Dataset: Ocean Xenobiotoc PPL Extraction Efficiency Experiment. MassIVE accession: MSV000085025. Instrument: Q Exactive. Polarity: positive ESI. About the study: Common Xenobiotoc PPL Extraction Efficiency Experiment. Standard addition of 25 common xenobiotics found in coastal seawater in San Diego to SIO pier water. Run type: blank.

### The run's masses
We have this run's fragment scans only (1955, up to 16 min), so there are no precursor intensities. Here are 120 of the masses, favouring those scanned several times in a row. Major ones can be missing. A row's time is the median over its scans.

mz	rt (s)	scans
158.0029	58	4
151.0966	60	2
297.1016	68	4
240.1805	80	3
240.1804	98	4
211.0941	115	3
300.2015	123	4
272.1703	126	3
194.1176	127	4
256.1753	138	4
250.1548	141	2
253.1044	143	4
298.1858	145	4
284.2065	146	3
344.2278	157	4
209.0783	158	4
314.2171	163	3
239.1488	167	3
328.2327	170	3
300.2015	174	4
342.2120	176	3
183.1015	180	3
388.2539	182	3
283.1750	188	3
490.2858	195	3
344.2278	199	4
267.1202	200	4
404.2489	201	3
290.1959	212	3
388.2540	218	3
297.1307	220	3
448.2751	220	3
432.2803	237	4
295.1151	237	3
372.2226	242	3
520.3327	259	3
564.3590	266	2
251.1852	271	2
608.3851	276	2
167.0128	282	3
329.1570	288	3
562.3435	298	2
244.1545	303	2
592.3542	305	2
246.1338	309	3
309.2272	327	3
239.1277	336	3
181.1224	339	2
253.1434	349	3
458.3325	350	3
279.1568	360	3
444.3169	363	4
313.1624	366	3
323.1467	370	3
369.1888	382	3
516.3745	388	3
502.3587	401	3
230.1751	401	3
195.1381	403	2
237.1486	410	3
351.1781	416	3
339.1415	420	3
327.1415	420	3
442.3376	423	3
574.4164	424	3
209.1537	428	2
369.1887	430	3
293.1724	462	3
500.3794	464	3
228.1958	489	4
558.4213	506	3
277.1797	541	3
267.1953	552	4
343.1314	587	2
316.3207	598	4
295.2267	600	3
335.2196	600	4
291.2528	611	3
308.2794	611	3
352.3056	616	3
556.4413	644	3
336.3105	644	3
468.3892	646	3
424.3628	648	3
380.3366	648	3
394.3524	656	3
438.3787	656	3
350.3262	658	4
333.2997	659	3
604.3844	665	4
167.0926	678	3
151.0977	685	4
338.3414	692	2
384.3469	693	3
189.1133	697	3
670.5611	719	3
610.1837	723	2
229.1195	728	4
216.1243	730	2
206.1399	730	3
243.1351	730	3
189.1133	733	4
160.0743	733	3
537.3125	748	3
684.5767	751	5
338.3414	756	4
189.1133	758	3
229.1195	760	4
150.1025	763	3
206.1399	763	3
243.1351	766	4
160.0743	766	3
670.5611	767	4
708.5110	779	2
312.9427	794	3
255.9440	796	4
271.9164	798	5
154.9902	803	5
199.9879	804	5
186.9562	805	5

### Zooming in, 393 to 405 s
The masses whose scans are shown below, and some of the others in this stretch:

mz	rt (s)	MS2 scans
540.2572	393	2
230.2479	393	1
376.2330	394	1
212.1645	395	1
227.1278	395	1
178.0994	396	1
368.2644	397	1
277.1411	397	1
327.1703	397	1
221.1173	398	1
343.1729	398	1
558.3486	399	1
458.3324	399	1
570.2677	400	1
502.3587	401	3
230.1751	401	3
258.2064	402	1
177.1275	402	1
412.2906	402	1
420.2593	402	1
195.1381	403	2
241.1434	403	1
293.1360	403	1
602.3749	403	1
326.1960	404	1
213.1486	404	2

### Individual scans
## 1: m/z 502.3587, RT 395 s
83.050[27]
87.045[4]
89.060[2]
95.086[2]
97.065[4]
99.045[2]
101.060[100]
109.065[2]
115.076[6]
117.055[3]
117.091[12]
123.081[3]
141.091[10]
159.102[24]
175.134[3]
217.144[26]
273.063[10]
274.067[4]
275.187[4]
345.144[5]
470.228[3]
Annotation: Ion formula probably C23H52NO10+.
Assigned peaks:
  83.050 = C5H7O+
  101.060 = C5H9O2+
  115.076 = C6H11O2+
  117.091 = C6H13O2+
  141.091 = C8H13O2+
  159.102 = C8H15O3+
  217.144 = C11H21O4+
  275.187 = C14H27O5+

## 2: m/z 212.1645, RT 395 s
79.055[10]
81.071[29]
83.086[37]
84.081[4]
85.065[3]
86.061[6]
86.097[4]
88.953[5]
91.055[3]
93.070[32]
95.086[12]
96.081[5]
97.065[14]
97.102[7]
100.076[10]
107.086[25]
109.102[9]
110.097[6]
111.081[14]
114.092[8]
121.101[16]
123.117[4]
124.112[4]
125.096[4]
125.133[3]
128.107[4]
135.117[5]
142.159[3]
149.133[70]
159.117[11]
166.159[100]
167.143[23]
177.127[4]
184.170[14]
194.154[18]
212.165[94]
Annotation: Ion formula C12H22NO2+; adduct and structure open.
Assigned peaks:
  79.055 = C6H7+
  81.071 = C6H9+
  83.086 = C6H11+
  86.061 = C4H8NO+
  93.070 = C7H9+
  95.086 = C7H11+
  96.081 = C6H10N+
  97.065 = C6H9O+
  97.102 = C7H13+
  100.076 = C5H10NO+
  107.086 = C8H11+
  109.102 = C8H13+
  110.097 = C7H12N+
  111.081 = C7H11O+
  114.092 = C6H12NO+ (C6H10O lost)
  121.101 = C9H13+ (C3H9NO2 lost)
  124.112 = C8H14N+ (C4H8O2 lost)
  135.117 = C10H15+ (C2H7NO2 lost)
  149.133 = C11H17+ (CH5NO2 lost)
  159.117 = C12H15+ (2 H2O + NH3 lost)
  166.159 = C11H20N+ (CH2O2 lost)
  167.143 = C11H19O+ (CH3NO lost)
  184.170 = C11H22NO+ (CO lost)
  194.154 = C12H20NO+ (H2O lost)
  212.165 = C12H22NO2+ precursor

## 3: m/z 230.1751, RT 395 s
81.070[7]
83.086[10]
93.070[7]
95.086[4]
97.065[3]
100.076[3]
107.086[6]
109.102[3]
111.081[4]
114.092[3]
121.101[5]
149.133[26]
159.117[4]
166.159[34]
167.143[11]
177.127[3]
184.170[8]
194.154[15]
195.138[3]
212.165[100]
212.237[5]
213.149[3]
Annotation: Ion C12H24NO3+, likely [M+H]+ of C12H23NO3; structure open.
Assigned peaks:
  81.070 = C6H9+
  83.086 = C6H11+
  93.070 = C7H9+
  107.086 = C8H11+
  111.081 = C7H11O+
  121.101 = C9H13+
  149.133 = C11H17+
  159.117 = C12H15+
  166.159 = C11H20N+ (CH2O2 + H2O lost)
  167.143 = C11H19O+ (CH5NO2 lost)
  184.170 = C11H22NO+ (CH2O2 lost)
  194.154 = C12H20NO+ (2 H2O lost)
  212.165 = C12H22NO2+ (H2O lost)
Structure candidates for C12H23NO3 [M+H]+, most likely first:
  12-amino-12-oxododecanoic acid, NC(=O)CCCCCCCCCCC(=O)O (in silico) 0.21
  other 0.79

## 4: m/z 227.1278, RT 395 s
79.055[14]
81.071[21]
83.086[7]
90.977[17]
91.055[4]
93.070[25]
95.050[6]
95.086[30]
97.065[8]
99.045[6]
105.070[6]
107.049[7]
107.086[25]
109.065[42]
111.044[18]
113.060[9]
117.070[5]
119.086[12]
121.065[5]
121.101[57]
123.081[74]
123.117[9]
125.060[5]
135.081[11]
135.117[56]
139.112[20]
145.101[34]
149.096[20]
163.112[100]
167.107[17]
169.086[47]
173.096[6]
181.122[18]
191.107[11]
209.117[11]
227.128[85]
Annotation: Ion formula C12H19O4+; adduct and structure open.
Assigned peaks:
  79.055 = C6H7+
  81.071 = C6H9+
  83.086 = C6H11+
  91.055 = C7H7+
  93.070 = C7H9+
  95.050 = C6H7O+
  95.086 = C7H11+
  97.065 = C6H9O+
  99.045 = C5H7O2+
  105.070 = C8H9+
  107.049 = C7H7O+
  107.086 = C8H11+
  109.065 = C7H9O+
  111.044 = C6H7O2+
  113.060 = C6H9O2+
  117.070 = C9H9+
  119.086 = C9H11+
  121.065 = C8H9O+
  121.101 = C9H13+
  123.117 = C9H15+
  125.060 = C7H9O2+
  135.081 = C9H11O+ (C3H8O3 lost)
  135.117 = C10H15+ (C2H4O4 lost)
  139.112 = C9H15O+ (C3H4O3 lost)
  145.101 = C11H13+
  149.096 = C10H13O+ (C2H6O3 lost)
  163.112 = C11H15O+ (CH2O2 + H2O lost)
  167.107 = C10H15O2+ (C2H4O2 lost)
  169.086 = C9H13O3+ (C3H6O lost)
  173.096 = C12H13O+ (3 H2O lost)
  181.122 = C11H17O2+ (CH2O2 lost)
  191.107 = C12H15O2+ (2 H2O lost)
  209.117 = C12H17O3+ (H2O lost)
  227.128 = C12H19O4+ precursor

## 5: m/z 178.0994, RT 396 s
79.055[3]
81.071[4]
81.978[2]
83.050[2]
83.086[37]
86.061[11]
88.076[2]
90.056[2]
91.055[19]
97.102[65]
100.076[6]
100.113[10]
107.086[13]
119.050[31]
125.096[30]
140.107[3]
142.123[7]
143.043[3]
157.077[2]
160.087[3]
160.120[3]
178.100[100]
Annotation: [M+H]+ of C8H16ClNO; best candidate, uncertain: 8-chlorooctanamide, NC(=O)CCCCCCCCl.
Assigned peaks:
  79.055 = C6H7+
  81.071 = C6H9+
  83.086 = C6H11+ (C2H6ClNO lost)
  86.061 = C4H8NO+ (C4H9Cl lost)
  97.102 = C7H13+ (CH4ClNO lost)
  100.076 = C5H10NO+ (C3H7Cl lost)
  100.113 = C6H14N+ (C2H3ClO lost)
  142.123 = C8H16NO+ (HCl lost)
  178.100 = C8H17ClNO+ precursor
Structure candidates for C8H16ClNO [M+H]+, most likely first:
  8-chlorooctanamide, NC(=O)CCCCCCCCl 0.62
  other 0.38

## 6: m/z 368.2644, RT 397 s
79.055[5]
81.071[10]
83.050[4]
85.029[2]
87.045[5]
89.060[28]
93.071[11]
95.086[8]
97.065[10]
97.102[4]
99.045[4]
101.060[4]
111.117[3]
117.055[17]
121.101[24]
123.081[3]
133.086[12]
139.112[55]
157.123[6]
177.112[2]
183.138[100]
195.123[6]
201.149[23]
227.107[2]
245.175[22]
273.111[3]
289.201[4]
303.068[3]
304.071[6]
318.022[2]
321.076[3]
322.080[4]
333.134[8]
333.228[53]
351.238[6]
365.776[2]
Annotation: Ion C17H38NO7+, likely [M+NH4]+ of C17H34O7; structure open.
Assigned peaks:
  79.055 = C6H7+
  81.071 = C6H9+
  87.045 = C4H7O2+
  89.060 = C4H9O2+
  93.071 = C7H9+
  95.086 = C7H11+
  97.065 = C6H9O+
  97.102 = C7H13+
  101.060 = C5H9O2+
  117.055 = C5H9O3+
  121.101 = C9H13+
  133.086 = C6H13O3+
  139.112 = C9H15O+
  157.123 = C9H17O2+
  183.138 = C11H19O2+
  195.123 = C8H19O5+
  201.149 = C11H21O3+
  333.228 = C17H33O6+ (H2O + NH3 lost)
  351.238 = C17H35O7+ (NH3 lost)

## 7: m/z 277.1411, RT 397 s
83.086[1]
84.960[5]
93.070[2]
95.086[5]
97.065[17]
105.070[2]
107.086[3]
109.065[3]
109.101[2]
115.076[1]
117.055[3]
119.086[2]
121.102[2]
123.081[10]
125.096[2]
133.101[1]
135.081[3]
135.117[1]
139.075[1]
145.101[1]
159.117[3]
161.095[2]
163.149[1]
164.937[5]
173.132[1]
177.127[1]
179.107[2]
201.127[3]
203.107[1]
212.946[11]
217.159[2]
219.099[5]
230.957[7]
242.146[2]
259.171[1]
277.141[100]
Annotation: Ion formula C14H22NaO4+; adduct and structure open. Another ion of the same compound would help confirm this.
Assigned peaks:
  83.086 = C6H11+
  93.070 = C7H9+
  95.086 = C7H11+
  97.065 = C6H9O+
  105.070 = C8H9+
  107.086 = C8H11+
  109.065 = C7H9O+
  109.101 = C8H13+
  115.076 = C6H11O2+
  117.055 = C5H9O3+
  119.086 = C9H11+
  121.102 = C9H13+
  125.096 = C8H13O+
  133.101 = C10H13+
  135.081 = C9H11O+
  135.117 = C10H15+
  139.075 = C8H11O2+
  145.101 = C11H13+
  159.117 = C12H15+
  163.149 = C12H19+
  173.132 = C13H17+
  177.127 = C12H17O+
  179.107 = C11H15O2+ (C3H7NaO2 lost)
  201.127 = C14H17O+
  203.107 = C13H15O2+
  219.099 = C11H16NaO3+ (C3H6O lost)
  277.141 = C14H22NaO4+ precursor

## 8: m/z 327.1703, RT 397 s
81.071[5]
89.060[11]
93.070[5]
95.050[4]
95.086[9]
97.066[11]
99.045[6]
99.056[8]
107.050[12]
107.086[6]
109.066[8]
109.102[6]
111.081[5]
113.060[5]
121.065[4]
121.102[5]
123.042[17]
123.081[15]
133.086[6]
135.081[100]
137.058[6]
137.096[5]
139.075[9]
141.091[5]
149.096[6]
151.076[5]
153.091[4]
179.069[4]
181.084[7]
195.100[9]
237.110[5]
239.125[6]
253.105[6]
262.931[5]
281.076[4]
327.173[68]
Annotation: Low-mass fragments fit 149.096 C10H13O+, 135.081 C9H11O+, 133.086 C6H13O3+, 113.060 C6H9O2+, 109.102 C8H13+, 109.066 C7H9O+, 107.086 C8H11+, 107.050 C7H7O+, 99.056 C4H7N2O+, 99.045 C5H7O2+, 97.066 C6H9O+, 95.086 C7H11+, 89.060 C4H9O2+. Formula candidates: C19H23N2O3+ 0.42.

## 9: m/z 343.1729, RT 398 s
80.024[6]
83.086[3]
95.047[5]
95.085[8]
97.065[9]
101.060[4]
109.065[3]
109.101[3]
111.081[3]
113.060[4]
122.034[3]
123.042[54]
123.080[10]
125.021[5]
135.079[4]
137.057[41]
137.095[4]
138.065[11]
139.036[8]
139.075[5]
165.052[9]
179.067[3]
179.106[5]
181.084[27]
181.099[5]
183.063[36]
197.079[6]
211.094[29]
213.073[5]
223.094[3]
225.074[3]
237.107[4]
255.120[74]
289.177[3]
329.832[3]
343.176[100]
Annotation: Low-mass fragments fit 113.060 C6H9O2+, 101.060 C5H9O2+, 97.065 C6H9O+, 95.085 C7H11+. Formula candidates: C15H28NaO7+ 0.26.

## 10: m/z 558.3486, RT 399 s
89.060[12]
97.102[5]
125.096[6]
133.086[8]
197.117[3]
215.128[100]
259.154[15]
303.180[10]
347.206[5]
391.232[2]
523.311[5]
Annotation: Ion C25H52NO12+, likely [M+NH4]+ of C25H48O12; structure open.
Assigned peaks:
  89.060 = C4H9O2+
  97.102 = C7H13+
  125.096 = C8H13O+
  133.086 = C6H13O3+
  215.128 = C11H19O4+
  259.154 = C13H23O5+
  303.180 = C15H27O6+
  523.311 = C25H47O11+ (H2O + NH3 lost)
Structure candidates for C25H48O12 [M+NH4]+, most likely first:
  O=C(O)CCCCCCCC(=O)OCCOCCOCCOCCOCCOCCOCCOCCO (in silico) 0.13
  O=C(CCCCCCCC(=O)OCCOCCOCCOCCO)OCCOCCOCCOCCO (in silico) 0.09
  other 0.78

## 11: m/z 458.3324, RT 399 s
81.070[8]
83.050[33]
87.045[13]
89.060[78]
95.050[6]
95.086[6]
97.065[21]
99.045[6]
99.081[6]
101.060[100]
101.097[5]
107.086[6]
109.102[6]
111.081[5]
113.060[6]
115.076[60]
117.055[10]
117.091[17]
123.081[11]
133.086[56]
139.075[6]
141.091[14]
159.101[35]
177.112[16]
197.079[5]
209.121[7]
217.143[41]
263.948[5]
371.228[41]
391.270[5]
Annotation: Ion formula probably C21H48NO9+. This spectrum alone may not be enough to confirm it.
Assigned peaks:
  81.070 = C6H9+
  83.050 = C5H7O+
  87.045 = C4H7O2+
  89.060 = C4H9O2+
  95.050 = C6H7O+
  95.086 = C7H11+
  97.065 = C6H9O+
  99.045 = C5H7O2+
  99.081 = C6H11O+
  101.060 = C5H9O2+
  101.097 = C6H13O+
  107.086 = C8H11+
  109.102 = C8H13+
  111.081 = C7H11O+
  113.060 = C6H9O2+
  115.076 = C6H11O2+
  117.055 = C5H9O3+
  117.091 = C6H13O2+
  133.086 = C6H13O3+
  139.075 = C8H11O2+
  141.091 = C8H13O2+
  159.101 = C8H15O3+
  177.112 = C8H17O4+
  371.228 = C16H35O9+ (C5H13N lost)
  391.270 = C20H39O7+

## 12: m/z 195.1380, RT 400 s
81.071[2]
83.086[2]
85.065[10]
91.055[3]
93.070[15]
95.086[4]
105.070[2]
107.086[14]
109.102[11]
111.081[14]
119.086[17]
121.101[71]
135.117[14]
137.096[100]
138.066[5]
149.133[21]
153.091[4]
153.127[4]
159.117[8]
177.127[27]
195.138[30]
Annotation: Ion formula C12H19O2+; adduct and structure open.
Assigned peaks:
  85.065 = C5H9O+
  93.070 = C7H9+
  95.086 = C7H11+
  107.086 = C8H11+ (C4H8O2 lost)
  109.102 = C8H13+ (C4H6O2 lost)
  111.081 = C7H11O+ (C5H8O lost)
  119.086 = C9H11+ (C3H8O2 lost)
  121.101 = C9H13+ (C3H6O2 lost)
  135.117 = C10H15+ (C2H4O2 lost)
  137.096 = C9H13O+ (C3H6O lost)
  149.133 = C11H17+ (CH2O2 lost)
  153.127 = C10H17O+ (C2H2O lost)
  159.117 = C12H15+ (2 H2O lost)
  177.127 = C12H17O+ (H2O lost)
  195.138 = C12H19O2+ precursor

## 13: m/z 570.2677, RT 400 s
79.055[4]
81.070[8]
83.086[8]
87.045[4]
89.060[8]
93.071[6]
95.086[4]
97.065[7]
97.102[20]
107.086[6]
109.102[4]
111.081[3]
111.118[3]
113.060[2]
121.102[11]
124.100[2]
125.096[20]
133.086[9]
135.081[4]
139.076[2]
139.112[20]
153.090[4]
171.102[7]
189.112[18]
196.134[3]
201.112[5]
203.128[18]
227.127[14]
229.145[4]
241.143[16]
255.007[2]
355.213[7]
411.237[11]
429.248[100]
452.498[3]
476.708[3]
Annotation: Losses from the precursor: C2H8NO4P to 429.248. Low-mass fragments fit 139.112 C9H15O+, 133.086 C6H13O3+, 125.096 C8H13O+, 121.102 C9H13+, 107.086 C8H11+, 97.102 C7H13+, 97.065 C6H9O+, 93.071 C7H9+, 89.060 C4H9O2+, 83.086 C6H11+, 81.070 C6H9+. Formula candidates: C29H41NNaO9+ 0.15.

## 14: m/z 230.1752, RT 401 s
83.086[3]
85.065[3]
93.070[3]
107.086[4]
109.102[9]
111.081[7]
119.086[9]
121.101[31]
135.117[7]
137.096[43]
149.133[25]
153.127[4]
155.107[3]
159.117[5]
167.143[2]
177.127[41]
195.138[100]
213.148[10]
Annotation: Ion C12H24NO3+, likely [M+NH4]+ of C12H20O3; structure open. Likely class: Lactones.
Assigned peaks:
  107.086 = C8H11+
  109.102 = C8H13+
  111.081 = C7H11O+
  119.086 = C9H11+
  121.101 = C9H13+
  135.117 = C10H15+
  137.096 = C9H13O+
  149.133 = C11H17+
  153.127 = C10H17O+ (C2H7NO2 lost)
  159.117 = C12H15+
  177.127 = C12H17O+ (2 H2O + NH3 lost)
  195.138 = C12H19O2+ (H2O + NH3 lost)
  213.148 = C12H21O3+ (NH3 lost)

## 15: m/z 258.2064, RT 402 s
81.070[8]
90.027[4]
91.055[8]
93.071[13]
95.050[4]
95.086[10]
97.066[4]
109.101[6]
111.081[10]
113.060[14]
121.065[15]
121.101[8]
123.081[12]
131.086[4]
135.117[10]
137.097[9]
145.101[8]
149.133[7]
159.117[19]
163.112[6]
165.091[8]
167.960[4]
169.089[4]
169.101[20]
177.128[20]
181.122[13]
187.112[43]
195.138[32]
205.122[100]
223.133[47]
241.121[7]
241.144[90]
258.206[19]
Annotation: Ion C14H28NO3+, likely [M+NH4]+ of C14H24O3; structure open. Some main peaks are unassigned, so the spectrum may be mixed.

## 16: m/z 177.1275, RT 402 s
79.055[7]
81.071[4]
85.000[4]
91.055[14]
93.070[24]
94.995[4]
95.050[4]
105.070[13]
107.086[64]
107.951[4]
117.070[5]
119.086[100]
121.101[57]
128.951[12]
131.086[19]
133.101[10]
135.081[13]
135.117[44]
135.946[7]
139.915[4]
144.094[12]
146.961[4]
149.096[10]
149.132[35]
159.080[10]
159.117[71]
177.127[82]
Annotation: Comes out with scan 14, and the two masses fit one molecule, C12H20O3, as [M+NH4]+ there and [M+H-2H2O]+ here. That would make the ion C12H17O+.
Assigned peaks:
  79.055 = C6H7+ (C6H10O lost)
  91.055 = C7H7+ (C5H10O lost)
  93.070 = C7H9+ (C5H8O lost)
  95.050 = C6H7O+ (C6H10 lost)
  105.070 = C8H9+ (C4H8O lost)
  107.086 = C8H11+ (C4H6O lost)
  117.070 = C9H9+ (C3H8O lost)
  119.086 = C9H11+ (C3H6O lost)
  121.101 = C9H13+ (C3H4O lost)
  131.086 = C10H11+ (C2H6O lost)
  133.101 = C10H13+ (C2H4O lost)
  135.081 = C9H11O+ (C3H6 lost)
  135.117 = C10H15+ (C2H2O lost)
  144.094 = C11H12+•
  149.096 = C10H13O+ (C2H4 lost)
  149.132 = C11H17+ (CO lost)
  159.117 = C12H15+ (H2O lost)
  177.127 = C12H17O+ precursor

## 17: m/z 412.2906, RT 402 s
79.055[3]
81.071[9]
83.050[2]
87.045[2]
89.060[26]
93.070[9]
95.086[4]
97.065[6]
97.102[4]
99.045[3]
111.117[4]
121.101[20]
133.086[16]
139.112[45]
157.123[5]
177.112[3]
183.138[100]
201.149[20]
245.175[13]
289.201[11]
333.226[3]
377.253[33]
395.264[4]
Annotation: Ion C19H42NO8+, likely [M+NH4]+ of C19H38O8; structure open.
Assigned peaks:
  81.071 = C6H9+
  89.060 = C4H9O2+
  93.070 = C7H9+
  95.086 = C7H11+
  97.065 = C6H9O+
  121.101 = C9H13+
  133.086 = C6H13O3+
  139.112 = C9H15O+
  157.123 = C9H17O2+
  183.138 = C11H19O2+
  201.149 = C11H21O3+
  377.253 = C19H37O7+ (H2O + NH3 lost)
  395.264 = C19H39O8+ (NH3 lost)

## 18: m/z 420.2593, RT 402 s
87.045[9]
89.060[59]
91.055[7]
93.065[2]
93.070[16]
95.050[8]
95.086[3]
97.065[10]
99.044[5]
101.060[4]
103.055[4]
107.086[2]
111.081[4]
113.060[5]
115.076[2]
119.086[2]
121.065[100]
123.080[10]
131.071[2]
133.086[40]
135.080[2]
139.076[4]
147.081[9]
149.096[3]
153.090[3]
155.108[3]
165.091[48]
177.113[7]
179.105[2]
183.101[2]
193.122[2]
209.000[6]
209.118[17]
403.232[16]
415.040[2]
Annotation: Likely OCCOCCOCCOCCOCCOCCOCCOc1ccccc1 (C20H34O8, [M+NH4]+).
Assigned peaks:
  87.045 = C4H7O2+
  89.060 = C4H9O2+
  91.055 = C7H7+
  93.070 = C7H9+
  95.050 = C6H7O+
  97.065 = C6H9O+
  99.044 = C5H7O2+
  103.055 = C8H7+
  111.081 = C7H11O+
  113.060 = C6H9O2+
  121.065 = C8H9O+
  133.086 = C6H13O3+
  139.076 = C8H11O2+
  147.081 = C10H11O+
  165.091 = C10H13O2+
  177.113 = C8H17O4+
  209.118 = C12H17O3+
Structure candidates for C20H34O8 [M+NH4]+, most likely first:
  OCCOCCOCCOCCOCCOCCOCCOc1ccccc1 0.77
  other 0.23

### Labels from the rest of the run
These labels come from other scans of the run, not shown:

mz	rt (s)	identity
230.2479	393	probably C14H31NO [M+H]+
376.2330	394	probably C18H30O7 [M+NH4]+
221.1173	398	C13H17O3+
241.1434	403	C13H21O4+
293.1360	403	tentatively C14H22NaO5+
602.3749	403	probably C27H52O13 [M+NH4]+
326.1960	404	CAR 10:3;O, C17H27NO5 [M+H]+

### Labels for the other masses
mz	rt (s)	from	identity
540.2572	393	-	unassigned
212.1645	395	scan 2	C12H22NO2+
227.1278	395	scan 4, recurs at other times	C12H19O4+ (perhaps background, or a peak's tail)
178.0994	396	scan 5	tentatively 8-chlorooctanamide, C8H16ClNO [M+H]+
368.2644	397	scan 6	probably C17H34O7 [M+NH4]+, in a PEG-type series, so probably a contaminant
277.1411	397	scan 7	probably C14H22NaO4+
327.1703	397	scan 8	unassigned
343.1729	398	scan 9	unassigned
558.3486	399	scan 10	probably C25H48O12 [M+NH4]+
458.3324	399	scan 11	tentatively C21H48NO9+
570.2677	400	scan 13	unassigned
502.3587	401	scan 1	tentatively C23H52NO10+
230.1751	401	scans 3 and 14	probably C12H23NO3 [M+H]+
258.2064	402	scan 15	probably C14H24O3 [M+NH4]+ (the spectrum may be mixed)
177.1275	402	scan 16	C12H17O+
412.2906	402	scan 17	probably C19H38O8 [M+NH4]+, in a PEG-type series, so probably a contaminant
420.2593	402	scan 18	likely OCCOCCOCCOCCOCCOCCOCCOc1ccccc1, C20H34O8 [M+NH4]+, usually a lab contaminant
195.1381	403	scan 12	C12H19O2+
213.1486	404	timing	probably [M+H-NH3]+ of the molecule that gives 230.1751 (C12H23NO3)

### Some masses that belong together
- At 401 s, 2 masses probably come from one molecule, C12H23NO3: 230.1751 [M+H]+ and 213.1486 [M+H-NH3]+.